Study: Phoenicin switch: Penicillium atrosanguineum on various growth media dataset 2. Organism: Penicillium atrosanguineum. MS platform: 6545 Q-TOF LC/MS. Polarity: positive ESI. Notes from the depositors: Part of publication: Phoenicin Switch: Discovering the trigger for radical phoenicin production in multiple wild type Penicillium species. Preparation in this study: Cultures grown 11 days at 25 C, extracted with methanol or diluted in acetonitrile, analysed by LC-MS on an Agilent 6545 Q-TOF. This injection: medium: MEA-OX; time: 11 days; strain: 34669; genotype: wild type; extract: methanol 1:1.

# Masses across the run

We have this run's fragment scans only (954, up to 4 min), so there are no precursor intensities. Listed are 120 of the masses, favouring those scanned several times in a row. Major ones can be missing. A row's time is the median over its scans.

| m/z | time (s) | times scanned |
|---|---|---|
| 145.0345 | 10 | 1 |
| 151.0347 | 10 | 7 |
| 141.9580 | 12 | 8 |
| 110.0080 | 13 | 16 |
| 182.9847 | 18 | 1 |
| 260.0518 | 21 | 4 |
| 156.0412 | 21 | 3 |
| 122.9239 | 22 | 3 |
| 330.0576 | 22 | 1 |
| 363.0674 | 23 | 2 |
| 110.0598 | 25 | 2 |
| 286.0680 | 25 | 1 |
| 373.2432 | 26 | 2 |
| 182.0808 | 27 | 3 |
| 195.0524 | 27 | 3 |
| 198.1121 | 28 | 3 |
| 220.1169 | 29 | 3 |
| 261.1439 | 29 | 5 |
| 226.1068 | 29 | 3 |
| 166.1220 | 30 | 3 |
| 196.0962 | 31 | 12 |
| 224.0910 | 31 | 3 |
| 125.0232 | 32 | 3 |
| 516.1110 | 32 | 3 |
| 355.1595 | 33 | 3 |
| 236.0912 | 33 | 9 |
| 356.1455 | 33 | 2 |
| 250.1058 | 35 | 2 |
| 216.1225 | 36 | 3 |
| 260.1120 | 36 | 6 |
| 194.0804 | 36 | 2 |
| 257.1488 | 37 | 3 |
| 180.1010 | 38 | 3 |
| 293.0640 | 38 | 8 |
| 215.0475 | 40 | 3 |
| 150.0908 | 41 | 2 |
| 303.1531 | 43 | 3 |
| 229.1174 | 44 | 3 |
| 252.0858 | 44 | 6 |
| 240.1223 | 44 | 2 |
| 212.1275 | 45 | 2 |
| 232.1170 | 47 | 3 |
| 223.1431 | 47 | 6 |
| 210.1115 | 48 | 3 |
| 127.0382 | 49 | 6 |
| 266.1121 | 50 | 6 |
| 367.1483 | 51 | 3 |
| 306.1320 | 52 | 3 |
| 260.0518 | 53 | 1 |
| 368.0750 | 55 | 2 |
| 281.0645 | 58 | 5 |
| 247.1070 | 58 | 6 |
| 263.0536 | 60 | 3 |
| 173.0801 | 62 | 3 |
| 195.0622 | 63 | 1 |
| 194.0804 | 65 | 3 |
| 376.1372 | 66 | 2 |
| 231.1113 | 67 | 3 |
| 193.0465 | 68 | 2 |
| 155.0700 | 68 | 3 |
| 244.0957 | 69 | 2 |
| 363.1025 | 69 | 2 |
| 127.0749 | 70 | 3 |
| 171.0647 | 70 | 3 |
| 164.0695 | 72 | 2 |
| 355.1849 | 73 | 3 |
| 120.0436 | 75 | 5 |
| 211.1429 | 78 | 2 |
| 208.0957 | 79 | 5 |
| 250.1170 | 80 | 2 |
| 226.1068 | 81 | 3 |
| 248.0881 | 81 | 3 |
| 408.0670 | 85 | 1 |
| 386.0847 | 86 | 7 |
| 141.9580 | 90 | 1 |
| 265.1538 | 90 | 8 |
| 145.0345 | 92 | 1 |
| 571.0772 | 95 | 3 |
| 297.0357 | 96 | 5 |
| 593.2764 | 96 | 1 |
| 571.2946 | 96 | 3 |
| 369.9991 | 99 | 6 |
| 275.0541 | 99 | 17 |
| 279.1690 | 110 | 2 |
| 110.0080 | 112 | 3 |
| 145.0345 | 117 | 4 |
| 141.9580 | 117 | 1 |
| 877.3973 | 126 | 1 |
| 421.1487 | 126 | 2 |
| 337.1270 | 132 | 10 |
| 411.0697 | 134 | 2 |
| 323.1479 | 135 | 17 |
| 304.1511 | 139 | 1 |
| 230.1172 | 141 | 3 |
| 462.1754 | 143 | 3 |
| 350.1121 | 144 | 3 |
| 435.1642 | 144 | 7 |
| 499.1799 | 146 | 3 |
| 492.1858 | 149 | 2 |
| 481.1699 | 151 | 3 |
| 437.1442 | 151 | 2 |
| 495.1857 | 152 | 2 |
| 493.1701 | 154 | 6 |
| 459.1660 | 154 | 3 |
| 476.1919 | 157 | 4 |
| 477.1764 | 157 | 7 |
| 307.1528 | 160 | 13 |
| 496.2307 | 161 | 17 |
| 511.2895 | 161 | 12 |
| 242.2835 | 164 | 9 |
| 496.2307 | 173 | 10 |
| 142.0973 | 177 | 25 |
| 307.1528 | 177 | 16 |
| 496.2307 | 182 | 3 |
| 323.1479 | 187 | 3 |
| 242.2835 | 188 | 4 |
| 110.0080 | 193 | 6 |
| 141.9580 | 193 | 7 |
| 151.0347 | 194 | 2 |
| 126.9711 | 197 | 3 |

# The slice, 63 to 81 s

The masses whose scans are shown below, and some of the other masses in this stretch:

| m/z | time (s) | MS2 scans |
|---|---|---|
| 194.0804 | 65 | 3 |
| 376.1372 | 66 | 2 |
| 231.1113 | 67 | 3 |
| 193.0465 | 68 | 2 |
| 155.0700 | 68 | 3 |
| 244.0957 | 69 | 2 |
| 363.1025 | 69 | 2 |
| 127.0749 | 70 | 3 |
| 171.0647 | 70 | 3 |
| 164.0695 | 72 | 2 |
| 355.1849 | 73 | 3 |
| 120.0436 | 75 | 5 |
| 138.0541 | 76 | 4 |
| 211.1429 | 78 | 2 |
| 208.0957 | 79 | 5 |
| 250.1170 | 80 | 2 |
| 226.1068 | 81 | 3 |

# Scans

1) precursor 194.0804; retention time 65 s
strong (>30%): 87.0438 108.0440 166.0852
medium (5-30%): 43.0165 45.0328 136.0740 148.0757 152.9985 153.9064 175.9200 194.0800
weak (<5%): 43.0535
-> Tentative composition C10H12NO3+. Estimated probability 0.66.
Fragment ions:
  43.0165 = C2H3O+
  43.0535 = C3H7+
  45.0328 = C2H5O+
  87.0438 = C4H7O2+
  108.0440 = C6H6NO+ (C4H6O2 lost)
  136.0740 = C8H10NO+ (C2H2O2 lost)
  148.0757 = C9H10NO+ (CH2O2 lost)
  166.0852 = C9H12NO2+ (CO lost)
  194.0800 = C10H12NO3+ precursor
Chance of each structure:
  CCC1C(=O)OCc2ccc(C=O)n21 as [M+H]+ 0.24
  4-[2-formyl-5-(hydroxymethyl)pyrrol-1-yl]butanoic acid, O=Cc1ccc(CO)n1CCCC(=O)O as [M+H-H2O]+ 0.13
  something else 0.63

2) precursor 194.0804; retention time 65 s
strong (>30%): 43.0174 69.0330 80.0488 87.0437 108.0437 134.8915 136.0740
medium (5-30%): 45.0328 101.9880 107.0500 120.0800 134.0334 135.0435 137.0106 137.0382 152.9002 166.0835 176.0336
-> Tentative composition C10H12NO3+. Estimated probability 0.73.
Fragment ions:
  43.0174 = C2H3O+
  45.0328 = C2H5O+
  69.0330 = C4H5O+
  80.0488 = C5H6N+
  87.0437 = C4H7O2+
  107.0500 = C7H7O+ (C3H5NO2 lost)
  108.0437 = C6H6NO+ (C4H6O2 lost)
  120.0800 = C8H10N+ (C2H2O3 lost)
  135.0435 = C8H7O2+ (C2H5NO lost)
  136.0740 = C8H10NO+ (C2H2O2 lost)

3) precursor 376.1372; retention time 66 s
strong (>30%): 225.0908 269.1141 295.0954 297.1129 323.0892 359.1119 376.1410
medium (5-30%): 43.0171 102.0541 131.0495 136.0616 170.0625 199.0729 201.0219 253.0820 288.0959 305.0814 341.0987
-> The ion is C19H22NO7+. Estimated probability 0.98.
Fragment ions:
  43.0171 = C2H3O+
  131.0495 = C9H7O+
  199.0729 = C13H11O2+
  225.0908 = C15H13O2+
  269.1141 = C17H17O3+
  295.0954 = C18H15O4+
  297.1129 = C18H17O4+ (CH5NO3 lost)
  305.0814 = C19H13O4+
  323.0892 = C19H15O5+ (2 H2O + NH3 lost)
  341.0987 = C19H17O6+ (H2O + NH3 lost)
  359.1119 = C19H19O7+ (NH3 lost)
  376.1410 = C19H22NO7+ precursor

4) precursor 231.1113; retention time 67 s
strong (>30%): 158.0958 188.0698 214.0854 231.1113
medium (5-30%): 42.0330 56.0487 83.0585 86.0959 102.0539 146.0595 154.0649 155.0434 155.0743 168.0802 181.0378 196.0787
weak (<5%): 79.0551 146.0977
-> C13H14N2O2, [M+H]+: Tetrahydroharman-3-carboxylic acid or an isomer (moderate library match). CC1NC(C(=O)O)Cc2c1[nH]c1ccccc21. Class: Harmala alkaloids.
Fragment ions:
  102.0539 = C4H8NO2+
  146.0595 = C9H8NO+ (C4H7NO lost)
  154.0649 = C11H8N+ (C2H7NO2 lost)
  158.0958 = C11H12N+ (C2H3NO2 lost)
  168.0802 = C12H10N+ (CH5NO2 lost)
  188.0698 = C11H10NO2+ (C2H5N lost)
  214.0854 = C13H12NO2+ (NH3 lost)
  231.1113 = C13H15N2O2+ precursor

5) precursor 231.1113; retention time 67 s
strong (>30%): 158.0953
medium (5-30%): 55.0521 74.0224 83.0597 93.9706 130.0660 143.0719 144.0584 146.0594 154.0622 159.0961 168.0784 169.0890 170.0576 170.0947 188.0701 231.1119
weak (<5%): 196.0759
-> Formula C13H14N2O2, ion [M+H]+. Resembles Tetrahydroharman-3-carboxylic acid (CC1NC(C(=O)O)Cc2c1[nH]c1ccccc21) but not peak for peak; possibly an isomer.
Fragment ions:
  74.0224 = C2H4NO2+
  130.0660 = C9H8N+
  146.0594 = C9H8NO+ (C4H7NO lost)
  158.0953 = C11H12N+ (C2H3NO2 lost)
  168.0784 = C12H10N+ (CH5NO2 lost)
  170.0947 = C12H12N+ (CH3NO2 lost)
  188.0701 = C11H10NO2+ (C2H5N lost)
  196.0759 = C13H10NO+ (H2O + NH3 lost)
  231.1119 = C13H15N2O2+ precursor

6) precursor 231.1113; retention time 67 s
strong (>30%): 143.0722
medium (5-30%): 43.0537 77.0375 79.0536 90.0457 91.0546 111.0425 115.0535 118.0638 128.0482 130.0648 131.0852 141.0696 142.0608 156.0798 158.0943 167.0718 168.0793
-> [M+H]+ of C13H14N2O2. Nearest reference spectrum Tetrahydroharman-3-carboxylic acid, c1ccc2c3c([nH]c2c1)C(C)NC(C(=O)O)C3; the fit is partial, so an isomer is as likely.
Fragment ions:
  77.0375 = C6H5+
  91.0546 = C7H7+
  115.0535 = C9H7+
  118.0638 = C8H8N+
  128.0482 = C9H6N+
  130.0648 = C9H8N+
  141.0696 = C11H9+ (C2H6N2O2 lost)
  156.0798 = C11H10N+ (C2H5NO2 lost)
  158.0943 = C11H12N+ (C2H3NO2 lost)
  168.0793 = C12H10N+ (CH5NO2 lost)

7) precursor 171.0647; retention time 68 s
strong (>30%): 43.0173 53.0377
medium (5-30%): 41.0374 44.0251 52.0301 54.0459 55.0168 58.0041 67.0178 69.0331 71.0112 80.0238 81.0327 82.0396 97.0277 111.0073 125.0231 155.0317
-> Ion C8H11O4+, likely [M+H]+ of C8H10O4; structure open. Estimated probability 0.98.
Fragment ions:
  41.0374 = C3H5+
  43.0173 = C2H3O+
  53.0377 = C4H5+
  55.0168 = C3H3O+
  67.0178 = C4H3O+
  69.0331 = C4H5O+
  71.0112 = C3H3O2+
  81.0327 = C5H5O+ (C3H6O3 lost)
  97.0277 = C5H5O2+ (C3H6O2 lost)
  111.0073 = C5H3O3+ (C3H8O lost)
  125.0231 = C6H5O3+ (C2H6O lost)
  155.0317 = C7H7O4+ (CH4 lost)
Chance of each structure for C8H10O4 [M+H]+:
  2,3-dimethoxy-6-methylpyran-4-one, COc1oc(C)cc(=O)c1OC 0.23
  COc1c(CO)oc(C)cc1=O (in silico) 0.04
  something else 0.73

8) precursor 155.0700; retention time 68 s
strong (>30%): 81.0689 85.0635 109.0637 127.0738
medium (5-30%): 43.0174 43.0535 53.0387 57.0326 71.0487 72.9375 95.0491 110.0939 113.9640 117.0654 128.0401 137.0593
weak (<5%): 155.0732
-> The ion is C8H11O3+. Estimated probability 1.00.
Fragment ions:
  43.0174 = C2H3O+
  43.0535 = C3H7+
  53.0387 = C4H5+
  57.0326 = C3H5O+ (C5H6O2 lost)
  71.0487 = C4H7O+ (C4H4O2 lost)
  81.0689 = C6H9+ (C2H2O3 lost)
  85.0635 = C5H9O+ (C3H2O2 lost)
  95.0491 = C6H7O+ (C2H4O2 lost)
  109.0637 = C7H9O+ (CH2O2 lost)
  127.0738 = C7H11O2+ (CO lost)
  137.0593 = C8H9O2+ (H2O lost)

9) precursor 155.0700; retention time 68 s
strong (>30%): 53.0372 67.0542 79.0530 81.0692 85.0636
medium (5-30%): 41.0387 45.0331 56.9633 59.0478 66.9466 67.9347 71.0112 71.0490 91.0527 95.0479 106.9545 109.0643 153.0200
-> The ion is C8H11O3+. Estimated probability 1.00.
Fragment ions:
  41.0387 = C3H5+
  45.0331 = C2H5O+
  53.0372 = C4H5+
  59.0478 = C3H7O+ (C5H4O2 lost)
  67.0542 = C5H7+ (C3H4O3 lost)
  71.0112 = C3H3O2+ (C5H8O lost)
  71.0490 = C4H7O+ (C4H4O2 lost)
  79.0530 = C6H7+ (C2H4O3 lost)
  81.0692 = C6H9+ (C2H2O3 lost)
  85.0636 = C5H9O+ (C3H2O2 lost)
  91.0527 = C7H7+ (CH2O2 + H2O lost)
  95.0479 = C6H7O+ (C2H4O2 lost)
  109.0643 = C7H9O+ (CH2O2 lost)

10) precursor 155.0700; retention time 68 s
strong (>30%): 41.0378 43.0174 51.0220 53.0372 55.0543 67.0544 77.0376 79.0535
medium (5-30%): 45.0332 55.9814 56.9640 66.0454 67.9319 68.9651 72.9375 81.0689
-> The ion is C8H11O3+. Estimated probability 1.00.
Fragment ions:
  41.0378 = C3H5+
  43.0174 = C2H3O+
  45.0332 = C2H5O+
  51.0220 = C4H3+
  53.0372 = C4H5+
  55.0543 = C4H7+
  67.0544 = C5H7+ (C3H4O3 lost)
  77.0376 = C6H5+ (C2H6O3 lost)
  79.0535 = C6H7+ (C2H4O3 lost)
  81.0689 = C6H9+ (C2H2O3 lost)

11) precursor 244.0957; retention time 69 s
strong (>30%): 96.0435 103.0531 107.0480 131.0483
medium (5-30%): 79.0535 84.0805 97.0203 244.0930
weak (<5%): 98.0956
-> The ion is C14H14NO3+. Estimated probability 0.94.
Fragment ions:
  79.0535 = C6H7+
  96.0435 = C5H6NO+
  103.0531 = C8H7+
  107.0480 = C7H7O+
  131.0483 = C9H7O+

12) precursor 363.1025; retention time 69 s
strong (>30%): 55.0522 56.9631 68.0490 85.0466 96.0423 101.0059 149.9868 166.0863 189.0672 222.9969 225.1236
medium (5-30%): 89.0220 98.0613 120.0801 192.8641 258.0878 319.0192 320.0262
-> By mass alone: 98.0613 C5H8NO+, 89.0220 C3H5O3+, 55.0522 C4H7+. No confident formula. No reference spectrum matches.

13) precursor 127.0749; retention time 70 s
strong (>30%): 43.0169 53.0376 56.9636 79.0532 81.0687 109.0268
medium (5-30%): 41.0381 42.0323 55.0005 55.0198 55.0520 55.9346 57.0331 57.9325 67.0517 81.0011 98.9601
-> The ion is C7H11O2+. A better scan would help confirm this.

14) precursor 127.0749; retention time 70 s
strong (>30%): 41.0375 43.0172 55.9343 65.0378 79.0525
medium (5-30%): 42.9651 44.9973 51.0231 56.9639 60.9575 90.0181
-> Ion C7H11O2+, likely [M+H]+ of C7H10O2; structure open. Estimated probability 0.87.
Fragment ions:
  41.0375 = C3H5+ (C4H6O2 lost)
  43.0172 = C2H3O+ (C5H8O lost)
  44.9973 = CHO2+ (C6H10 lost)
  51.0231 = C4H3+ (C3H8O2 lost)
  65.0378 = C5H5+ (C2H6O2 lost)
  79.0525 = C6H7+ (CH4O2 lost)

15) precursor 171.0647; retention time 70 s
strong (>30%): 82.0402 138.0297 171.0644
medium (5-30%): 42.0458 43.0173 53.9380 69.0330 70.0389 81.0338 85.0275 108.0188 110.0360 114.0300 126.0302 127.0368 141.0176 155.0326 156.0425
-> Ion C8H11O4+, likely [M+H]+ of C8H10O4; structure open. Estimated probability 0.96.
Fragment ions:
  43.0173 = C2H3O+
  69.0330 = C4H5O+
  81.0338 = C5H5O+ (C3H6O3 lost)
  85.0275 = C4H5O2+ (C4H6O2 lost)
  127.0368 = C6H7O3+ (C2H4O lost)
  141.0176 = C6H5O4+ (C2H6 lost)
  155.0326 = C7H7O4+ (CH4 lost)
  171.0644 = C8H11O4+ precursor
Chance of each structure for C8H10O4 [M+H]+:
  2,3-dimethoxy-6-methylpyran-4-one, COc1oc(C)cc(=O)c1OC 0.23
  3,5-dimethoxy-2-methylpyran-4-one, COc1coc(C)c(OC)c1=O 0.12
  COc1c(C)oc(C)c(O)c1=O (in silico) 0.03
  something else 0.62

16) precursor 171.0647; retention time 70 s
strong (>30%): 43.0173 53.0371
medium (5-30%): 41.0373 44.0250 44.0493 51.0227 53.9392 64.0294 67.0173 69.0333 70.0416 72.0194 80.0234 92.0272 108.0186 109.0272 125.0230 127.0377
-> Ion C8H11O4+, likely [M+H]+ of C8H10O4; structure open. Estimated probability 0.94.
Fragment ions:
  41.0373 = C3H5+
  43.0173 = C2H3O+
  51.0227 = C4H3+
  53.0371 = C4H5+
  67.0173 = C4H3O+
  69.0333 = C4H5O+
  109.0272 = C6H5O2+ (C2H6O2 lost)
  125.0230 = C6H5O3+ (C2H6O lost)
  127.0377 = C6H7O3+ (C2H4O lost)
Chance of each structure for C8H10O4 [M+H]+:
  2,3-dimethoxy-6-methylpyran-4-one, COc1oc(C)cc(=O)c1OC 0.23
  COc1c(CO)oc(C)cc1=O (in silico) 0.04
  something else 0.73

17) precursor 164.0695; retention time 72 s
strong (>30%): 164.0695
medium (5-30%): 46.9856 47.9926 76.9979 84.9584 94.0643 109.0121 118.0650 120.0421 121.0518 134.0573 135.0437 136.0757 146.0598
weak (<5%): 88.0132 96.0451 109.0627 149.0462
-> Tentative composition C9H10NO2+. Estimated probability 0.87.
Fragment ions:
  94.0643 = C6H8N+ (C3H2O2 lost)
  96.0451 = C5H6NO+ (C4H4O lost)
  109.0627 = C7H9O+ (C2HNO lost)
  118.0650 = C8H8N+ (CH2O2 lost)
  135.0437 = C8H7O2+ (CH3N lost)
  136.0757 = C8H10NO+ (CO lost)
  146.0598 = C9H8NO+ (H2O lost)
  164.0695 = C9H10NO2+ precursor

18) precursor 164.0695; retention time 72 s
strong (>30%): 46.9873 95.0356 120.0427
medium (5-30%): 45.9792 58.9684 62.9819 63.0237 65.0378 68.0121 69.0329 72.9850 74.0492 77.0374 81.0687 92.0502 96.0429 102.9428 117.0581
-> Tentative composition C9H10NO2+. A better scan would help confirm this. Estimated probability 0.85.
Fragment ions:
  63.0237 = C5H3+
  65.0378 = C5H5+ (C4H5NO2 lost)
  68.0121 = C3H2NO+ (C6H8O lost)
  69.0329 = C4H5O+ (C5H5NO lost)
  77.0374 = C6H5+ (C3H5NO2 lost)
  81.0687 = C6H9+ (C3HNO2 lost)
  92.0502 = C6H6N+ (C3H4O2 lost)
  96.0429 = C5H6NO+ (C4H4O lost)
  120.0427 = C7H6NO+ (C2H4O lost)
Chance of each structure:
  Adrenalone, CNCC(=O)c1ccc(O)c(O)c1 as [M+H-H2O]+ 0.24
  3-hydroxy-5-methyl-5,6-dihydrocyclopenta[b]pyridin-7-one, CC1CC(=O)c2ncc(O)cc21 as [M+H]+ 0.07
  4-oxo-4-(pyridin-3-yl)butanal, O=CCCC(=O)c1cccnc1 as [M+H]+ 0.05
  something else 0.64

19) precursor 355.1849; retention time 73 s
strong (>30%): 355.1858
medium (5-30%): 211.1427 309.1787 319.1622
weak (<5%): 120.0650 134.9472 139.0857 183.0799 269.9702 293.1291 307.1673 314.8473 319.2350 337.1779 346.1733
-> Ion C17H27N2O6+, likely [M+H]+ of C17H26N2O6; structure open. Estimated probability 0.80.
Fragment ions:
  120.0650 = C4H10NO3+
  139.0857 = C7H11N2O+
  183.0799 = C13H11O+
  211.1427 = C11H19N2O2+
  307.1673 = C16H23N2O4+ (CH4O2 lost)
  309.1787 = C16H25N2O4+ (CH2O2 lost)
  319.1622 = C17H23N2O4+ (2 H2O lost)
  337.1779 = C17H25N2O5+ (H2O lost)
  355.1858 = C17H27N2O6+ precursor
Chance of each structure for C17H26N2O6 [M+H]+:
  CC(C)CC1C(=O)N2CCCC2C2(O)OC(C(=O)O)(C(C)C)C(=O)N12 0.26
  something else 0.74

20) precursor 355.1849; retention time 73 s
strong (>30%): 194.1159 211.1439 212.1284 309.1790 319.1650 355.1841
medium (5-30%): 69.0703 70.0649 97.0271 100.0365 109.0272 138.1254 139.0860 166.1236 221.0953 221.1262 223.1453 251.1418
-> Ion C17H27N2O6+, likely [M+H]+ of C17H26N2O6; structure open. Estimated probability 0.79.
Fragment ions:
  69.0703 = C5H9+
  70.0649 = C4H8N+
  97.0271 = C5H5O2+
  109.0272 = C6H5O2+
  138.1254 = C9H16N+
  139.0860 = C7H11N2O+
  166.1236 = C10H16NO+
  194.1159 = C11H16NO2+
  211.1439 = C11H19N2O2+
  212.1284 = C11H18NO3+
  221.0953 = C16H13O+
  221.1262 = C12H17N2O2+
  223.1453 = C12H19N2O2+
  309.1790 = C16H25N2O4+ (CH2O2 lost)
  319.1650 = C17H23N2O4+ (2 H2O lost)
  355.1841 = C17H27N2O6+ precursor
Chance of each structure for C17H26N2O6 [M+H]+:
  CC(C)CC1C(=O)N2CCCC2C2(O)OC(C(=O)O)(C(C)C)C(=O)N12 0.26
  something else 0.74

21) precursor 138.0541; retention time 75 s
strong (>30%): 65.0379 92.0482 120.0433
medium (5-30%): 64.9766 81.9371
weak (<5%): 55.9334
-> The ion is C7H8NO2+. Estimated probability 1.00.
Fragment ions:
  65.0379 = C5H5+ (C2H3NO2 lost)
  92.0482 = C6H6N+ (CH2O2 lost)
  120.0433 = C7H6NO+ (H2O lost)

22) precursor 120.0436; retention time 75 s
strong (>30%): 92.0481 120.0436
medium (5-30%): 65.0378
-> Ion C7H6NO+, likely [M+H]+ of C7H5NO; structure open. Estimated probability 0.93.
Fragment ions:
  65.0378 = C5H5+ (C2HNO lost)
  92.0481 = C6H6N+ (CO lost)
  120.0436 = C7H6NO+ precursor

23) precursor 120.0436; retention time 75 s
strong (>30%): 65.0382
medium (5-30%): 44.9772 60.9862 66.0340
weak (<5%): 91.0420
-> Tentative composition C7H6NO+. Estimated probability 0.64.
Fragment ions:
  65.0382 = C5H5+ (C2HNO lost)
  66.0340 = C4H4N+ (C3H2O lost)

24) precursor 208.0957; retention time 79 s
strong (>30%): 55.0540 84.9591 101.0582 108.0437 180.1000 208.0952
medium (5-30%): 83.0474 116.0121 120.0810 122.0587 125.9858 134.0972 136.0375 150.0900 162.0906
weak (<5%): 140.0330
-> The ion is C11H14NO3+. Estimated probability 0.99.
Fragment ions:
  55.0540 = C4H7+
  83.0474 = C5H7O+
  101.0582 = C5H9O2+
  108.0437 = C6H6NO+
  120.0810 = C8H10N+ (C3H4O3 lost)
  122.0587 = C7H8NO+ (C4H6O2 lost)
  134.0972 = C9H12N+ (C2H2O3 lost)
  136.0375 = C7H6NO2+ (C4H8O lost)
  140.0330 = C6H6NO3+ (C5H8 lost)
  150.0900 = C9H12NO+ (C2H2O2 lost)
  162.0906 = C10H12NO+ (CH2O2 lost)
  180.1000 = C10H14NO2+ (CO lost)
  208.0952 = C11H14NO3+ precursor

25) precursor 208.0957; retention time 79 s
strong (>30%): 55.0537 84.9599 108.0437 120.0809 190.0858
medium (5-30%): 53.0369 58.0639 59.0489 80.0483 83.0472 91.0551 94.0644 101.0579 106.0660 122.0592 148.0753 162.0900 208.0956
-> The ion is C11H14NO3+. Estimated probability 1.00.
Fragment ions:
  53.0369 = C4H5+
  55.0537 = C4H7+
  58.0639 = C3H8N+
  59.0489 = C3H7O+
  80.0483 = C5H6N+
  83.0472 = C5H7O+
  91.0551 = C7H7+
  94.0644 = C6H8N+
  101.0579 = C5H9O2+
  106.0660 = C7H8N+
  108.0437 = C6H6NO+
  120.0809 = C8H10N+ (C3H4O3 lost)
  122.0592 = C7H8NO+ (C4H6O2 lost)
  148.0753 = C9H10NO+ (C2H4O2 lost)
  162.0900 = C10H12NO+ (CH2O2 lost)
  190.0858 = C11H12NO2+ (H2O lost)
  208.0956 = C11H14NO3+ precursor
Chance of each structure for C11H15NO4 [M+H-H2O]+:
  5-[2-formyl-5-(hydroxymethyl)pyrrol-1-yl]pentanoic acid, O=Cc1ccc(CO)n1CCCCC(=O)O (in silico) 0.10
  something else 0.90

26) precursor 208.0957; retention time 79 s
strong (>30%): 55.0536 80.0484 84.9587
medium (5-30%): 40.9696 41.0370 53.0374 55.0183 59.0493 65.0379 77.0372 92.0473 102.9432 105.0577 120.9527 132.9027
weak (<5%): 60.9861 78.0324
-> The ion is C11H14NO3+. Estimated probability 1.00.
Fragment ions:
  41.0370 = C3H5+
  53.0374 = C4H5+
  55.0183 = C3H3O+
  55.0536 = C4H7+
  59.0493 = C3H7O+
  65.0379 = C5H5+
  77.0372 = C6H5+
  78.0324 = C5H4N+
  80.0484 = C5H6N+

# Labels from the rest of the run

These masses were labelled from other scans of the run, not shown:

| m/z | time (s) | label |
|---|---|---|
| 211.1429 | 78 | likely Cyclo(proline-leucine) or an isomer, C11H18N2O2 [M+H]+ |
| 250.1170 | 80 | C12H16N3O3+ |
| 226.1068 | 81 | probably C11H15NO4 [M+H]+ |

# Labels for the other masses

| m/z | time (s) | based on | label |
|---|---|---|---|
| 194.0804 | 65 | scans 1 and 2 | tentatively C10H12NO3+ |
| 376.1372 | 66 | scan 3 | C19H22NO7+ |
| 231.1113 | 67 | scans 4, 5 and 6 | tentatively Tetrahydroharman-3-carboxylic acid or an isomer, C13H14N2O2 [M+H]+ |
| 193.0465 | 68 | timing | probably [M+Na]+ of the molecule that gives 171.0647 (C8H10O4) |
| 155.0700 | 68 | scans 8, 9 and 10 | C8H11O3+ |
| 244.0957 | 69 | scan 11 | C14H14NO3+ |
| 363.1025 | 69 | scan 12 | unknown |
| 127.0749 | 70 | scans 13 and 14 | probably C7H10O2 [M+H]+ |
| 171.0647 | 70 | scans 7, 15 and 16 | probably C8H10O4 [M+H]+ |
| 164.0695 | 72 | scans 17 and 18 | tentatively C9H10NO2+ |
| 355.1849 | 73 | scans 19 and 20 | probably C17H26N2O6 [M+H]+ |
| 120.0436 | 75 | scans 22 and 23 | probably C7H5NO [M+H]+ |
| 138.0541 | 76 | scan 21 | C7H8NO2+ |
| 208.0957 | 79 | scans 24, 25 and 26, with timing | probably [M+H-H2O]+ of the molecule that gives 226.1068 (C11H15NO4) |

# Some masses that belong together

- At 70 s, 2 masses probably come from one molecule, C8H10O4: 171.0647 [M+H]+ and 193.0465 [M+Na]+.
- At 81 s, 2 masses probably come from one molecule, C11H15NO4: 226.1068 [M+H]+ and 208.0957 [M+H-H2O]+.